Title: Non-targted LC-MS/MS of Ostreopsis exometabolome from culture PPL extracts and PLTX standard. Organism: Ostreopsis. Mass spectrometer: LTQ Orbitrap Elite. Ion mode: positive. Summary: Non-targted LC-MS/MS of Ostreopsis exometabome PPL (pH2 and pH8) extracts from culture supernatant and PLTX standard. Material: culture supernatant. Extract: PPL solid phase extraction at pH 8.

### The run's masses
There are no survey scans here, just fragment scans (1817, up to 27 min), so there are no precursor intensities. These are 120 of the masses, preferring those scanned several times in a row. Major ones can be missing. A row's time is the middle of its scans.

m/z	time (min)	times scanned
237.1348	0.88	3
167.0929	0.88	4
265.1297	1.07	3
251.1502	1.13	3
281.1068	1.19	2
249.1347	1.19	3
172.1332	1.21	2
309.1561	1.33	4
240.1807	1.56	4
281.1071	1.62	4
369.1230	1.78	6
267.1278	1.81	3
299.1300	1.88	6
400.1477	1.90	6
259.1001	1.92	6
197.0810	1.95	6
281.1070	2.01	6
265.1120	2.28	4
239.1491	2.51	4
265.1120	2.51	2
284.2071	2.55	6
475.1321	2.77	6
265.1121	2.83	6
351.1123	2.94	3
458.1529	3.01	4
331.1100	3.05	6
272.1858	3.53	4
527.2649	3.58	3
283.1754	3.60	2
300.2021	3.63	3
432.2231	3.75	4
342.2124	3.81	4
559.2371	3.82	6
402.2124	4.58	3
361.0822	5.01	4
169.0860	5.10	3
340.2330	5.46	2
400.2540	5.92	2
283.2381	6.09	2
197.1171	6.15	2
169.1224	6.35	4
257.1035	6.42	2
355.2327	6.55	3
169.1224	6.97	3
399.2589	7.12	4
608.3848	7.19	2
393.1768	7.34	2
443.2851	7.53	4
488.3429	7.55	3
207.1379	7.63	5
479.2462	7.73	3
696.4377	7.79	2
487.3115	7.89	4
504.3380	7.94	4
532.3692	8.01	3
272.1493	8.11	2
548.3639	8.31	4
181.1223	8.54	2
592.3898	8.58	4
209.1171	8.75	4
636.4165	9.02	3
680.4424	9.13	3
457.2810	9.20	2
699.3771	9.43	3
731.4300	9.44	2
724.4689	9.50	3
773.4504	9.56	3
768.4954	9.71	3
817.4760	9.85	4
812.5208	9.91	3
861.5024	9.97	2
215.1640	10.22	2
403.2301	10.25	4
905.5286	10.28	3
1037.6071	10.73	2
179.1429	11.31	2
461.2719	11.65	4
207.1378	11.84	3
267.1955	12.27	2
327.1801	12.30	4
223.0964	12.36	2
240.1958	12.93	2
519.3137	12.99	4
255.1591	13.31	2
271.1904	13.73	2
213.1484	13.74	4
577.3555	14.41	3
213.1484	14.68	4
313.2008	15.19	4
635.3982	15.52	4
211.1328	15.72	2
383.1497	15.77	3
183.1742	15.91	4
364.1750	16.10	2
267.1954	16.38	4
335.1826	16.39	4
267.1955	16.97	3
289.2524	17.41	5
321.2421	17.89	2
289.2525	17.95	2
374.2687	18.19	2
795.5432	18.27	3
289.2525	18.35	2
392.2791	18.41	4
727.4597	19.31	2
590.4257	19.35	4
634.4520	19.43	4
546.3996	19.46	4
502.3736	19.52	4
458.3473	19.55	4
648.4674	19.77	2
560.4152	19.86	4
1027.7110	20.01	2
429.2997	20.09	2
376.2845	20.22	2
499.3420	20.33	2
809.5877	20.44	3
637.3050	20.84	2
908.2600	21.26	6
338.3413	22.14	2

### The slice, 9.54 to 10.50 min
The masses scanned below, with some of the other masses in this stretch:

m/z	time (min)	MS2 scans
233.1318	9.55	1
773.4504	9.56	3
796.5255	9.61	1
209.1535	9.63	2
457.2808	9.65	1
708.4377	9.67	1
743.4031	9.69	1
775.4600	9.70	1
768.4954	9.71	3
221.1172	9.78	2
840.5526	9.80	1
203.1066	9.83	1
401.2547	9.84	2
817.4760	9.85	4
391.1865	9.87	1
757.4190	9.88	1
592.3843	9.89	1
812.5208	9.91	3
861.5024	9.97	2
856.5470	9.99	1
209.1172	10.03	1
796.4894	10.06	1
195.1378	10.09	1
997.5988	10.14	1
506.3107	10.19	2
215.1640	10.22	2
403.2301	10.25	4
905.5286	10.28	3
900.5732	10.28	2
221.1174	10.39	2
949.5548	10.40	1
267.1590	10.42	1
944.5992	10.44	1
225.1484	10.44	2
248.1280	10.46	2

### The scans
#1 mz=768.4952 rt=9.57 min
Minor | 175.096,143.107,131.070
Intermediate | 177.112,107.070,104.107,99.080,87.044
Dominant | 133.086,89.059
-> Likely formula C34H70O17 ([M+NH4]+, ion C34H74NO17+). Confidence 0.91.
Candidates for C34H70O17 [M+NH4]+, with the chance of each:
CCC(CO)(COCCOCCOCCOCCOCCOCCOCCO)COCCOCCOCCOCCOCCOCCOCCO (in silico), p=7%
CCC(COCCOCCOCCOCCO)(COCCOCCOCCOCCOCCO)COCCOCCOCCOCCOCCO (in silico), p=4%
other, p=89%
Annotated peaks:
87.044 = C4H7O2+
89.059 = C4H9O2+
99.080 = C6H11O+
107.070 = C4H11O3+
131.070 = C6H11O3+
133.086 = C6H13O3+
175.096 = C8H15O4+
177.112 = C8H17O4+

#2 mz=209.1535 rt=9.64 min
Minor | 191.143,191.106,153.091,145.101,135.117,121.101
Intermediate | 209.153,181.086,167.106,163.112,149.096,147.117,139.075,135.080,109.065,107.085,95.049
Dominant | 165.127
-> The ion is C13H21O2+. Confidence 0.99.
Annotated peaks:
95.049 = C6H7O+ loss of C7H14O
107.085 = C8H11+ loss of C5H10O2
109.065 = C7H9O+ loss of C6H12O
135.080 = C9H11O+ loss of C4H10O
139.075 = C8H11O2+ loss of C5H10
147.117 = C11H15+ loss of C2H6O2
149.096 = C10H13O+ loss of C3H8O
153.091 = C9H13O2+ loss of C4H8
163.112 = C11H15O+ loss of C2H6O
165.127 = C11H17O+ loss of C2H4O
167.106 = C10H15O2+ loss of C3H6
191.143 = C13H19O+ loss of H2O
209.153 = precursor

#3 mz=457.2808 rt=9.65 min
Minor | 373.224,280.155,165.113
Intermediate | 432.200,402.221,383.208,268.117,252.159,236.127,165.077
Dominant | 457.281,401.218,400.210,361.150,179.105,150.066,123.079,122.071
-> Losses from the precursor: C4H8 to 401.218. By mass alone: 122.071 C6H8N3+. Candidate ion formulas, none certain: C25H37N4O4+ 0.24. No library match.

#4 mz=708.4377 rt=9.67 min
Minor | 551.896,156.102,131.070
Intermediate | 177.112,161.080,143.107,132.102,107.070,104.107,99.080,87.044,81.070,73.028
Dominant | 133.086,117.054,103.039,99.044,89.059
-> Likely formula C31H62O16 ([M+NH4]+, ion C31H66NO16+). Confidence 0.86.
Annotated peaks:
73.028 = C3H5O2+
81.070 = C6H9+
87.044 = C4H7O2+
89.059 = C4H9O2+
99.044 = C5H7O2+
99.080 = C6H11O+
103.039 = C4H7O3+
107.070 = C4H11O3+
117.054 = C5H9O3+
133.086 = C6H13O3+
143.107 = C8H15O2+
156.102 = C8H14NO2+
161.080 = C7H13O4+
177.112 = C8H17O4+

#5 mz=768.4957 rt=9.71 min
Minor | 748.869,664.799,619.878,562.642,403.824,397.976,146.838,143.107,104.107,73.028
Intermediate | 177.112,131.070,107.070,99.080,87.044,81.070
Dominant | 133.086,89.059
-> Likely formula C34H70O17 ([M+NH4]+, ion C34H74NO17+). Confidence 0.89. Class: Organooxygen compounds.
Candidates for C34H70O17 [M+NH4]+, with the chance of each:
CCC(CO)(COCCOCCOCCOCCOCCOCCOCCO)COCCOCCOCCOCCOCCOCCOCCO (in silico), p=7%
CCC(COCCOCCOCCOCCO)(COCCOCCOCCOCCOCCO)COCCOCCOCCOCCOCCO (in silico), p=4%
other, p=89%
Annotated peaks:
81.070 = C6H9+
87.044 = C4H7O2+
89.059 = C4H9O2+
99.080 = C6H11O+
107.070 = C4H11O3+
131.070 = C6H11O3+
133.086 = C6H13O3+
143.107 = C8H15O2+
177.112 = C8H17O4+

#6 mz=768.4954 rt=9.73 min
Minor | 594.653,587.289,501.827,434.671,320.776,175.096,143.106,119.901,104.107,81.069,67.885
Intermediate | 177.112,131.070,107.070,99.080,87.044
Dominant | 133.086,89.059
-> Likely formula C34H70O17 ([M+NH4]+, ion C34H74NO17+). Confidence 0.90. Class: Organooxygen compounds.
Candidates for C34H70O17 [M+NH4]+, with the chance of each:
CCC(CO)(COCCOCCOCCOCCOCCOCCOCCO)COCCOCCOCCOCCOCCOCCOCCO (in silico), p=7%
CCC(COCCOCCOCCOCCO)(COCCOCCOCCOCCOCCO)COCCOCCOCCOCCOCCO (in silico), p=4%
other, p=89%
Annotated peaks:
81.069 = C6H9+
87.044 = C4H7O2+
89.059 = C4H9O2+
99.080 = C6H11O+
107.070 = C4H11O3+
131.070 = C6H11O3+
133.086 = C6H13O3+
177.112 = C8H17O4+

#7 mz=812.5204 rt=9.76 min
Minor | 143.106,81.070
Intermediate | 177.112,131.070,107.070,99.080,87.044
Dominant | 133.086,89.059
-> Likely formula C36H74O18 ([M+NH4]+, ion C36H78NO18+). Confidence 0.91.
Annotated peaks:
87.044 = C4H7O2+
89.059 = C4H9O2+
99.080 = C6H11O+
107.070 = C4H11O3+
131.070 = C6H11O3+
133.086 = C6H13O3+
177.112 = C8H17O4+

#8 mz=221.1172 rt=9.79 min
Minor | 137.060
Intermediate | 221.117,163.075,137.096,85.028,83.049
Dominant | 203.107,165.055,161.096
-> The ion is C13H17O3+. Confidence 1.00.
Annotated peaks:
83.049 = C5H7O+ loss of C8H10O2
85.028 = C4H5O2+ loss of C9H12O
137.096 = C9H13O+ loss of C4H4O2
161.096 = C11H13O+ loss of C2H4O2
163.075 = C10H11O2+ loss of C3H6O
165.055 = C9H9O3+ loss of C4H8
203.107 = C13H15O2+ loss of H2O
221.117 = precursor

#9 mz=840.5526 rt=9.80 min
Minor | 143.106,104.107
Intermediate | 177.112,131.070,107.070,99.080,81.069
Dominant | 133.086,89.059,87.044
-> Ion formula probably C38H82NO18+. Confidence 0.57.
Annotated peaks:
81.069 = C6H9+
87.044 = C4H7O2+
89.059 = C4H9O2+
99.080 = C6H11O+
107.070 = C4H11O3+
131.070 = C6H11O3+
133.086 = C6H13O3+
177.112 = C8H17O4+

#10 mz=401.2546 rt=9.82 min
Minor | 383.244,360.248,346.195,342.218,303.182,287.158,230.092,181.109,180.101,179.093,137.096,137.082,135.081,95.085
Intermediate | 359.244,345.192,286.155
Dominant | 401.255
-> Likely formula C22H32N4O3 ([M+H]+, ion C22H33N4O3+). Confidence 0.81.
Annotated peaks:
135.081 = C9H11O+
137.082 = C6H9N4+
137.096 = C9H13O+
179.093 = C8H11N4O+
180.101 = C10H14NO2+
230.092 = C12H12N3O2+ loss of C10H21NO
286.155 = C16H20N3O2+ loss of C6H13NO
303.182 = C16H23N4O2+ loss of C6H10O
342.218 = C20H28N3O2+ loss of C2H5NO
345.192 = C18H25N4O3+ loss of C4H8
359.244 = C20H31N4O2+ loss of C2H2O
383.244 = C22H31N4O2+ loss of H2O
401.255 = precursor

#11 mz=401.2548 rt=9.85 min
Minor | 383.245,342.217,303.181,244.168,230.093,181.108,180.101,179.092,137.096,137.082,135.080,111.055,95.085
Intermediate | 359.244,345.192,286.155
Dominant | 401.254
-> Likely formula C22H32N4O3 ([M+H]+, ion C22H33N4O3+). Confidence 0.81.
Annotated peaks:
137.082 = C6H9N4+
137.096 = C9H13O+
179.092 = C8H11N4O+
230.093 = C12H12N3O2+ loss of C10H21NO
286.155 = C16H20N3O2+ loss of C6H13NO
303.181 = C16H23N4O2+ loss of C6H10O
342.217 = C20H28N3O2+ loss of C2H5NO
345.192 = C18H25N4O3+ loss of C4H8
359.244 = C20H31N4O2+ loss of C2H2O
401.254 = precursor

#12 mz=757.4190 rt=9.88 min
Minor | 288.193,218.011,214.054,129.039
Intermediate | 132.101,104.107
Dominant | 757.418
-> Ion formula probably C33H66NaO17+. Another ion of the same compound would help confirm this.

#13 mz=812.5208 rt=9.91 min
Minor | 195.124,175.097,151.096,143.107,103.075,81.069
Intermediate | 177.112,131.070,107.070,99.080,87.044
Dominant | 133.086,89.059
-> Likely formula C36H74O18 ([M+NH4]+, ion C36H78NO18+). Confidence 0.91. Class: Organooxygen compounds.
Annotated peaks:
81.069 = C6H9+
87.044 = C4H7O2+
89.059 = C4H9O2+
99.080 = C6H11O+
107.070 = C4H11O3+
131.070 = C6H11O3+
133.086 = C6H13O3+
177.112 = C8H17O4+

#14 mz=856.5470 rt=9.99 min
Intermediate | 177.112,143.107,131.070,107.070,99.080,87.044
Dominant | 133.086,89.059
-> Ion formula probably C38H82NO19+. Confidence 0.66. Class: Organooxygen compounds.
Candidates for C38H78O19 [M+NH4]+, with the chance of each:
CCC(CO)(COCCOCCOCCOCCOCCOCCOCCOCCO)COCCOCCOCCOCCOCCOCCOCCOCCO (in silico), p=8%
OCCOCCOCCOCCOCCOCCOCCOCCOCCCCOCCOCCOCCOCCOCCOCCOCCOCCOCCO, p=4%
other, p=88%
Annotated peaks:
87.044 = C4H7O2+
89.059 = C4H9O2+
99.080 = C6H11O+
107.070 = C4H11O3+
131.070 = C6H11O3+
133.086 = C6H13O3+
143.107 = C8H15O2+
177.112 = C8H17O4+

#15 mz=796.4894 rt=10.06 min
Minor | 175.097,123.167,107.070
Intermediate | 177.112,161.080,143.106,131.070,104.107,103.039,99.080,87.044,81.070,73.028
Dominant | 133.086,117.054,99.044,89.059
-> Likely formula C35H70O18 ([M+NH4]+, ion C35H74NO18+). Confidence 0.71.
Annotated peaks:
73.028 = C3H5O2+
81.070 = C6H9+
87.044 = C4H7O2+
89.059 = C4H9O2+
99.044 = C5H7O2+
99.080 = C6H11O+
103.039 = C4H7O3+
107.070 = C4H11O3+
117.054 = C5H9O3+
131.070 = C6H11O3+
133.086 = C6H13O3+
143.106 = C8H15O2+
161.080 = C7H13O4+
177.112 = C8H17O4+

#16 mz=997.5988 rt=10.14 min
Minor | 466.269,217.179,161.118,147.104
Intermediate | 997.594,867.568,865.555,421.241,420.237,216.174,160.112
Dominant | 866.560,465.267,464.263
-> Losses from the precursor: C5H8O4 to 865.555. By mass alone: 160.112 C11H14N+. No formula scored well. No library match.

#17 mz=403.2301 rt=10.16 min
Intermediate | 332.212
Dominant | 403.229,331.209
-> Likely formula C18H36O8 ([M+Na]+, ion C18H36NaO8+). Confidence 0.85.
Annotated peaks:
331.209 = C15H32NaO6+ loss of C3H4O2
403.229 = precursor

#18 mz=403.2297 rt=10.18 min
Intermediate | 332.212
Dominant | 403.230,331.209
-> Likely formula C18H36O8 ([M+Na]+, ion C18H36NaO8+). Confidence 0.85.
Annotated peaks:
331.209 = C15H32NaO6+ loss of C3H4O2
403.230 = precursor

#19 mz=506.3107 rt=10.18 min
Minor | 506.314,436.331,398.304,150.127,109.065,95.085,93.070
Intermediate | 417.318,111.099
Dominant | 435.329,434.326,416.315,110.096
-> Ion formula probably C28H44NO7+. Confidence 0.68.
Annotated peaks:
95.085 = C7H11+
109.065 = C7H9O+
110.096 = C7H12N+
416.315 = C26H42NO3+ loss of C2H2O4
434.326 = C26H44NO4+ loss of C2O3
506.314 = precursor

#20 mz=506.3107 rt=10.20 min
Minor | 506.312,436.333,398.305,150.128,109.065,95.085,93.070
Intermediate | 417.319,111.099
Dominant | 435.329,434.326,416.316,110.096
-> Ion formula probably C28H44NO7+. Confidence 0.68.
Annotated peaks:
95.085 = C7H11+
110.096 = C7H12N+
416.316 = C26H42NO3+ loss of C2H2O4
434.326 = C26H44NO4+ loss of C2O3
506.312 = precursor

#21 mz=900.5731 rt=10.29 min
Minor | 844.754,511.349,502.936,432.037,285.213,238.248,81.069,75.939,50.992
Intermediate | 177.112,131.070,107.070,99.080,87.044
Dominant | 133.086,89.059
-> Ion formula probably C40H86NO20+. Confidence 0.51.
Annotated peaks:
87.044 = C4H7O2+
89.059 = C4H9O2+
99.080 = C6H11O+
107.070 = C4H11O3+
131.070 = C6H11O3+
133.086 = C6H13O3+
177.112 = C8H17O4+

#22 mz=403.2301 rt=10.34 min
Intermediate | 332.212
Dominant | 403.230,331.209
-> Likely formula C18H36O8 ([M+Na]+, ion C18H36NaO8+). Confidence 0.85.
Annotated peaks:
331.209 = C15H32NaO6+ loss of C3H4O2
403.230 = precursor

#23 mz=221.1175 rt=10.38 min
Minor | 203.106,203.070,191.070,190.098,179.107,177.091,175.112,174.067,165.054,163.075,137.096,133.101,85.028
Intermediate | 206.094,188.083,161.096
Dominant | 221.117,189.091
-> The ion is C13H17O3+. Confidence 1.00.
Annotated peaks:
161.096 = C11H13O+ loss of C2H4O2
165.054 = C9H9O3+ loss of C4H8
177.091 = C11H13O2+ loss of C2H4O
188.083 = C12H12O2+•
189.091 = C12H13O2+ loss of CH4O
191.070 = C11H11O3+ loss of C2H6
203.106 = C13H15O2+ loss of H2O
206.094 = C12H14O3+•
221.117 = precursor

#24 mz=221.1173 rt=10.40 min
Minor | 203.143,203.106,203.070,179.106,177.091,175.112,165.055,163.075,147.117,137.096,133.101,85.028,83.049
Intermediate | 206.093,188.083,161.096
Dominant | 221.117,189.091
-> The ion is C13H17O3+. Confidence 1.00.
Annotated peaks:
83.049 = C5H7O+ loss of C8H10O2
85.028 = C4H5O2+ loss of C9H12O
133.101 = C10H13+ loss of C3H4O3
137.096 = C9H13O+ loss of C4H4O2
147.117 = C11H15+ loss of C2H2O3
161.096 = C11H13O+ loss of C2H4O2
163.075 = C10H11O2+ loss of C3H6O
165.055 = C9H9O3+ loss of C4H8
175.112 = C12H15O+ loss of CH2O2
177.091 = C11H13O2+ loss of C2H4O
179.106 = C11H15O2+ loss of C2H2O
188.083 = C12H12O2+•
189.091 = C12H13O2+ loss of CH4O
203.106 = C13H15O2+ loss of H2O
206.093 = C12H14O3+•
221.117 = precursor

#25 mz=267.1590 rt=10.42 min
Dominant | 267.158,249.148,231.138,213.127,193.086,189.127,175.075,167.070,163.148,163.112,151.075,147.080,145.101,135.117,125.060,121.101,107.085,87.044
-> The ion is C15H23O4+. Confidence 1.00.
Annotated peaks:
87.044 = C4H7O2+ loss of C11H16O2
107.085 = C8H11+ loss of C7H12O4
121.101 = C9H13+ loss of C6H10O4
125.060 = C7H9O2+ loss of C8H14O2
135.117 = C10H15+ loss of C5H8O4
145.101 = C11H13+ loss of C4H10O4
147.080 = C10H11O+ loss of C5H12O3
151.075 = C9H11O2+ loss of C6H12O2
163.112 = C11H15O+ loss of C4H8O3
163.148 = C12H19+ loss of C3H4O4
167.070 = C9H11O3+ loss of C6H12O
189.127 = C13H17O+ loss of C2H6O3
193.086 = C11H13O3+ loss of C4H10O
213.127 = C15H17O+ loss of 3 H2O
231.138 = C15H19O2+ loss of 2 H2O
249.148 = C15H21O3+ loss of H2O
267.158 = precursor

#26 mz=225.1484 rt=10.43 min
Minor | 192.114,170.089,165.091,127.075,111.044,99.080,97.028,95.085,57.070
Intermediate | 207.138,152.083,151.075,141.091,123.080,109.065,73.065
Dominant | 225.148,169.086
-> The ion is C13H21O3+. Confidence 1.00.
Annotated peaks:
73.065 = C4H9O+ loss of C9H12O2
97.028 = C5H5O2+ loss of C8H16O
109.065 = C7H9O+ loss of C6H12O2
123.080 = C8H11O+ loss of C5H10O2
127.075 = C7H11O2+ loss of C6H10O
141.091 = C8H13O2+ loss of C5H8O
151.075 = C9H11O2+ loss of C4H10O
152.083 = C9H12O2+•
169.086 = C9H13O3+ loss of C4H8
207.138 = C13H19O2+ loss of H2O
225.148 = precursor

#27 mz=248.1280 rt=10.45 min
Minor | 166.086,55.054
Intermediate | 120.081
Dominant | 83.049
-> Likely formula C14H17NO3 ([M+H]+, ion C14H18NO3+). Confidence 0.99.
Candidates for C14H17NO3 [M+H]+, with the chance of each:
2-(3-methylbut-2-enoylamino)-3-phenylpropanoic acid, CC(C)=CC(=O)NC(Cc1ccccc1)C(=O)O, p=35%
CC=C(C)C(=O)NC(Cc1ccccc1)C(=O)O (in silico), p=7%
other, p=58%
Annotated peaks:
83.049 = C5H7O+ loss of C9H11NO2
120.081 = C8H10N+ loss of C6H8O3

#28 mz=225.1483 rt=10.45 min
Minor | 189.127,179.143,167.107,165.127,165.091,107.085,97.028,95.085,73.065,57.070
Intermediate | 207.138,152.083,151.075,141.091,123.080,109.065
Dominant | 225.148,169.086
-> The ion is C13H21O3+. Confidence 1.00.
Annotated peaks:
73.065 = C4H9O+ loss of C9H12O2
97.028 = C5H5O2+ loss of C8H16O
109.065 = C7H9O+ loss of C6H12O2
123.080 = C8H11O+ loss of C5H10O2
141.091 = C8H13O2+ loss of C5H8O
151.075 = C9H11O2+ loss of C4H10O
152.083 = C9H12O2+•
165.091 = C10H13O2+ loss of C3H8O
165.127 = C11H17O+ loss of C2H4O2
167.107 = C10H15O2+ loss of C3H6O
169.086 = C9H13O3+ loss of C4H8
179.143 = C12H19O+ loss of CH2O2
207.138 = C13H19O2+ loss of H2O
225.148 = precursor

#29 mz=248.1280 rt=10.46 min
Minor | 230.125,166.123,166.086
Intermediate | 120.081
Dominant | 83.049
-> Likely formula C14H17NO3 ([M+H]+, ion C14H18NO3+). Confidence 0.99. Class: Carboxylic acids and derivatives.
Candidates for C14H17NO3 [M+H]+, with the chance of each:
2-(3-methylbut-2-enoylamino)-3-phenylpropanoic acid, CC(C)=CC(=O)NC(Cc1ccccc1)C(=O)O, p=35%
CC=C(C)C(=O)NC(Cc1ccccc1)C(=O)O (in silico), p=7%
other, p=58%
Annotated peaks:
83.049 = C5H7O+ loss of C9H11NO2
120.081 = C8H10N+ loss of C6H8O3

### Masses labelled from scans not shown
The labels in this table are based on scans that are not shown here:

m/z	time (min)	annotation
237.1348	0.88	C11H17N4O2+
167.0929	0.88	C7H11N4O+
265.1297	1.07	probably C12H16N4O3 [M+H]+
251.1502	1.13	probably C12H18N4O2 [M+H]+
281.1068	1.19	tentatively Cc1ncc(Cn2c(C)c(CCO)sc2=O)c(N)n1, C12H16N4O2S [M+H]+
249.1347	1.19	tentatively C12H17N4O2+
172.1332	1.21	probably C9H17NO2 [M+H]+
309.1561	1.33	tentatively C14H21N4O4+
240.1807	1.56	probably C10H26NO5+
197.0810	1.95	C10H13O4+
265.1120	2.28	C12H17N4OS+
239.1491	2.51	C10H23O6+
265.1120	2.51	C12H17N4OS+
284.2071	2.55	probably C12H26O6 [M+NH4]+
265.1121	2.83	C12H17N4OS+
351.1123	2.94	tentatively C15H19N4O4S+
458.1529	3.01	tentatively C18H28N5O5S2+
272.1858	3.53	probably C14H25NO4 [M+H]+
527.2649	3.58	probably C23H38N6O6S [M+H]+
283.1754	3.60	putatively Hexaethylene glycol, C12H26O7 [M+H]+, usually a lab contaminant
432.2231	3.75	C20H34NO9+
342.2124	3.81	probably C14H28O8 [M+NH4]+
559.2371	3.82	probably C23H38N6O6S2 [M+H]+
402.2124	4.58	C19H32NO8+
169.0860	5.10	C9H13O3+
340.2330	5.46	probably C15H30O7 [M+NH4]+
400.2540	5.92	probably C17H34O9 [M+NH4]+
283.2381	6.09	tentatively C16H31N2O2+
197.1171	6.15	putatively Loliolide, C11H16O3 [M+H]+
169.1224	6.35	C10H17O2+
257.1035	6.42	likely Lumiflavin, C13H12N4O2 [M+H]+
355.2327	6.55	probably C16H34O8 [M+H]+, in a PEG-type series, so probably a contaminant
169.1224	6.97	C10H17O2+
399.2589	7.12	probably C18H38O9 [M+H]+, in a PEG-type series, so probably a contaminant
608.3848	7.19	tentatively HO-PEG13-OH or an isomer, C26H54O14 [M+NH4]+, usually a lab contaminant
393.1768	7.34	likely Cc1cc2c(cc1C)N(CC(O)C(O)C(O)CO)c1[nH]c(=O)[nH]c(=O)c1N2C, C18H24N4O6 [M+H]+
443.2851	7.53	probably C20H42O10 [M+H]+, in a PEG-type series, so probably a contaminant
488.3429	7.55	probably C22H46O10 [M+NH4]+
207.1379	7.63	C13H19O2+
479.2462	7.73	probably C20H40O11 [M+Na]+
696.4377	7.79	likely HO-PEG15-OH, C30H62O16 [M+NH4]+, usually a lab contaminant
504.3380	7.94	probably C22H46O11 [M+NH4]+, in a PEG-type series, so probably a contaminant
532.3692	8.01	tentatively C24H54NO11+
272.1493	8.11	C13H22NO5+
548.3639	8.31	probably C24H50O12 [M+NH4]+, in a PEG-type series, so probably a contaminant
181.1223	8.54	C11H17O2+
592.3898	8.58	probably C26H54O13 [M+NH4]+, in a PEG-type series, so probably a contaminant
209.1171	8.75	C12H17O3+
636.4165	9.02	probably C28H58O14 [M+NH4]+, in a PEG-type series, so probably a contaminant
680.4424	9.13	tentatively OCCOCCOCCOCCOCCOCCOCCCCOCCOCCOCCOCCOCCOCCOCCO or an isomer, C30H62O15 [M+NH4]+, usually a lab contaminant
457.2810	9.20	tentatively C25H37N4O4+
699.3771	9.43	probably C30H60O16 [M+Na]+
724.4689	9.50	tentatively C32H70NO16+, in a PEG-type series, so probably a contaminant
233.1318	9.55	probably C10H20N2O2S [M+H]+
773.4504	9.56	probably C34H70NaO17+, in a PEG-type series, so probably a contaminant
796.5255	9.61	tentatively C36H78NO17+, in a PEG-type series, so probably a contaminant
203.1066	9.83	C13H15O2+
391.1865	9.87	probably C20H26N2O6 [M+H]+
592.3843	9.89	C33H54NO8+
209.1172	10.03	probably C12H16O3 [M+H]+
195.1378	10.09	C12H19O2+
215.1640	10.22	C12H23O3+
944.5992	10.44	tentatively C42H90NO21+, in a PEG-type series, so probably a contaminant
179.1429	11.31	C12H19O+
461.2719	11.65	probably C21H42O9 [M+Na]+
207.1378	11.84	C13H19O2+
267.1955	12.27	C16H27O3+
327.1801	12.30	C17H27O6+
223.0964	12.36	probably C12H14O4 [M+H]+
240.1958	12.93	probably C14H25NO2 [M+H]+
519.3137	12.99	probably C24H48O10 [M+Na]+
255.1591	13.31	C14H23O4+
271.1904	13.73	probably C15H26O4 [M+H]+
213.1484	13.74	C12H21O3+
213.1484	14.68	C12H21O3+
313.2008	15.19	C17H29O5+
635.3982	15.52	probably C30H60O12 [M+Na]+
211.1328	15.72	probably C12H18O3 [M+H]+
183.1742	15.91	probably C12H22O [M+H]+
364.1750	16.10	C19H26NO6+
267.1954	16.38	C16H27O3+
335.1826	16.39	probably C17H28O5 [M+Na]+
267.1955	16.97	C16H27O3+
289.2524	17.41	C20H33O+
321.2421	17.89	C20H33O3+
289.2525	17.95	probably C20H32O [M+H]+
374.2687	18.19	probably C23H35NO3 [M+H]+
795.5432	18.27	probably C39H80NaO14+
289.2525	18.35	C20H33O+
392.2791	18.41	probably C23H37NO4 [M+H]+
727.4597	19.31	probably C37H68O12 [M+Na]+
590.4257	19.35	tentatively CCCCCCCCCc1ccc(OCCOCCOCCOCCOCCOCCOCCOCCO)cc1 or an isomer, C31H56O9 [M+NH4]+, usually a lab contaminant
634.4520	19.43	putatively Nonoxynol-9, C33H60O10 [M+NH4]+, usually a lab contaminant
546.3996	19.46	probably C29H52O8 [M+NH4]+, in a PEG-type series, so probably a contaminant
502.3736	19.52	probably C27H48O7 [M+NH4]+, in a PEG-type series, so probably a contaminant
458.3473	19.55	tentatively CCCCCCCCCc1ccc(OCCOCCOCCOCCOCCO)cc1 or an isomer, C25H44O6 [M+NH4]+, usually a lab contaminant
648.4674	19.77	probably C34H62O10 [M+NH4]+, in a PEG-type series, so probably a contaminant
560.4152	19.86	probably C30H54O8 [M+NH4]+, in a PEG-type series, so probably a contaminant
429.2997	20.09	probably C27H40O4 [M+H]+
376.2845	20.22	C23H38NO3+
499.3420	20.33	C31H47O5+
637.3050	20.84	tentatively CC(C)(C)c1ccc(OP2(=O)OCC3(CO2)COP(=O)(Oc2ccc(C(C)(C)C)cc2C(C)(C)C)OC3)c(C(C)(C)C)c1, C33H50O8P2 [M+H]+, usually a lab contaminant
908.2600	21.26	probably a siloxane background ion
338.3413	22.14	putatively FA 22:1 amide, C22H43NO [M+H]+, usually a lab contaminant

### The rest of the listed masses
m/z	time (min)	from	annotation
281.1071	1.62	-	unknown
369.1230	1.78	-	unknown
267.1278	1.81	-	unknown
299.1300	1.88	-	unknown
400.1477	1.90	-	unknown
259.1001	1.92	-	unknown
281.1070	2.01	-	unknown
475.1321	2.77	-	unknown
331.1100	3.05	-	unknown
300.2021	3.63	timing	probably [M+NH4]+ of the molecule that gives 283.1754 (putatively Hexaethylene glycol), usually a lab contaminant
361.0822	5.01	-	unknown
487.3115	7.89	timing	probably [M+H]+ of the molecule that gives 504.3380 (C22H46O11), in a PEG-type series, so probably a contaminant
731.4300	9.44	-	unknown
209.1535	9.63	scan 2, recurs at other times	C13H21O2+ (perhaps background, or a peak's tail)
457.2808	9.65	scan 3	unknown
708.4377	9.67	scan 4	probably C31H62O16 [M+NH4]+
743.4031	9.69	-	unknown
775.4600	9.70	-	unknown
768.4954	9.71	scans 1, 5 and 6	probably C34H70O17 [M+NH4]+, in a PEG-type series, so probably a contaminant
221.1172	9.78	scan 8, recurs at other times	C13H17O3+ (perhaps background, or a peak's tail)
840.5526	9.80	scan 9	tentatively C38H82NO18+, in a PEG-type series, so probably a contaminant
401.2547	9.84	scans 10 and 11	probably C22H32N4O3 [M+H]+
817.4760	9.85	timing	probably [M+Na]+ of the molecule that gives 812.5208 (C36H74O18), in a PEG-type series, so probably a contaminant
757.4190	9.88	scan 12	tentatively C33H66NaO17+
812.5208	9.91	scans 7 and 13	probably C36H74O18 [M+NH4]+, in a PEG-type series, so probably a contaminant
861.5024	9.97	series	likely a PEG-type polymer or detergent, one of a series with steps of C2H4O
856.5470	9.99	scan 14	tentatively C38H82NO19+, in a PEG-type series, so probably a contaminant
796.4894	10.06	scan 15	probably C35H70O18 [M+NH4]+
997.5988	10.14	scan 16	unknown
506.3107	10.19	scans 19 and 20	tentatively C28H44NO7+
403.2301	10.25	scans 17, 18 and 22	probably C18H36O8 [M+Na]+
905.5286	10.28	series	likely a PEG-type polymer or detergent, one of a series with steps of C2H4O
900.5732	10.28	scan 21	tentatively C40H86NO20+, in a PEG-type series, so probably a contaminant
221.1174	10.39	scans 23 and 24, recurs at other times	C13H17O3+ (perhaps background, or a peak's tail)
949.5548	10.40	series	likely a PEG-type polymer or detergent, one of a series with steps of C2H4O
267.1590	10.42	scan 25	C15H23O4+
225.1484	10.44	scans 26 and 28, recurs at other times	C13H21O3+ (perhaps background, or a peak's tail)
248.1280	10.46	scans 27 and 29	probably C14H17NO3 [M+H]+
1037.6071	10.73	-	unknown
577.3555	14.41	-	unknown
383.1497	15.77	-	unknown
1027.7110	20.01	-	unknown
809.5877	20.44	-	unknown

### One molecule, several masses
- At 3.60 min, 2 masses probably come from one molecule, putatively Hexaethylene glycol (C12H26O7), usually a lab contaminant: 283.1754 [M+H]+ and 300.2021 [M+NH4]+.
- At 7.94 min, 2 masses probably come from one molecule, C22H46O11, in a PEG-type series, so probably a contaminant: 504.3380 [M+NH4]+ and 487.3115 [M+H]+.
- At 9.91 min, 2 masses probably come from one molecule, C36H74O18, in a PEG-type series, so probably a contaminant: 812.5208 [M+NH4]+ and 817.4760 [M+Na]+.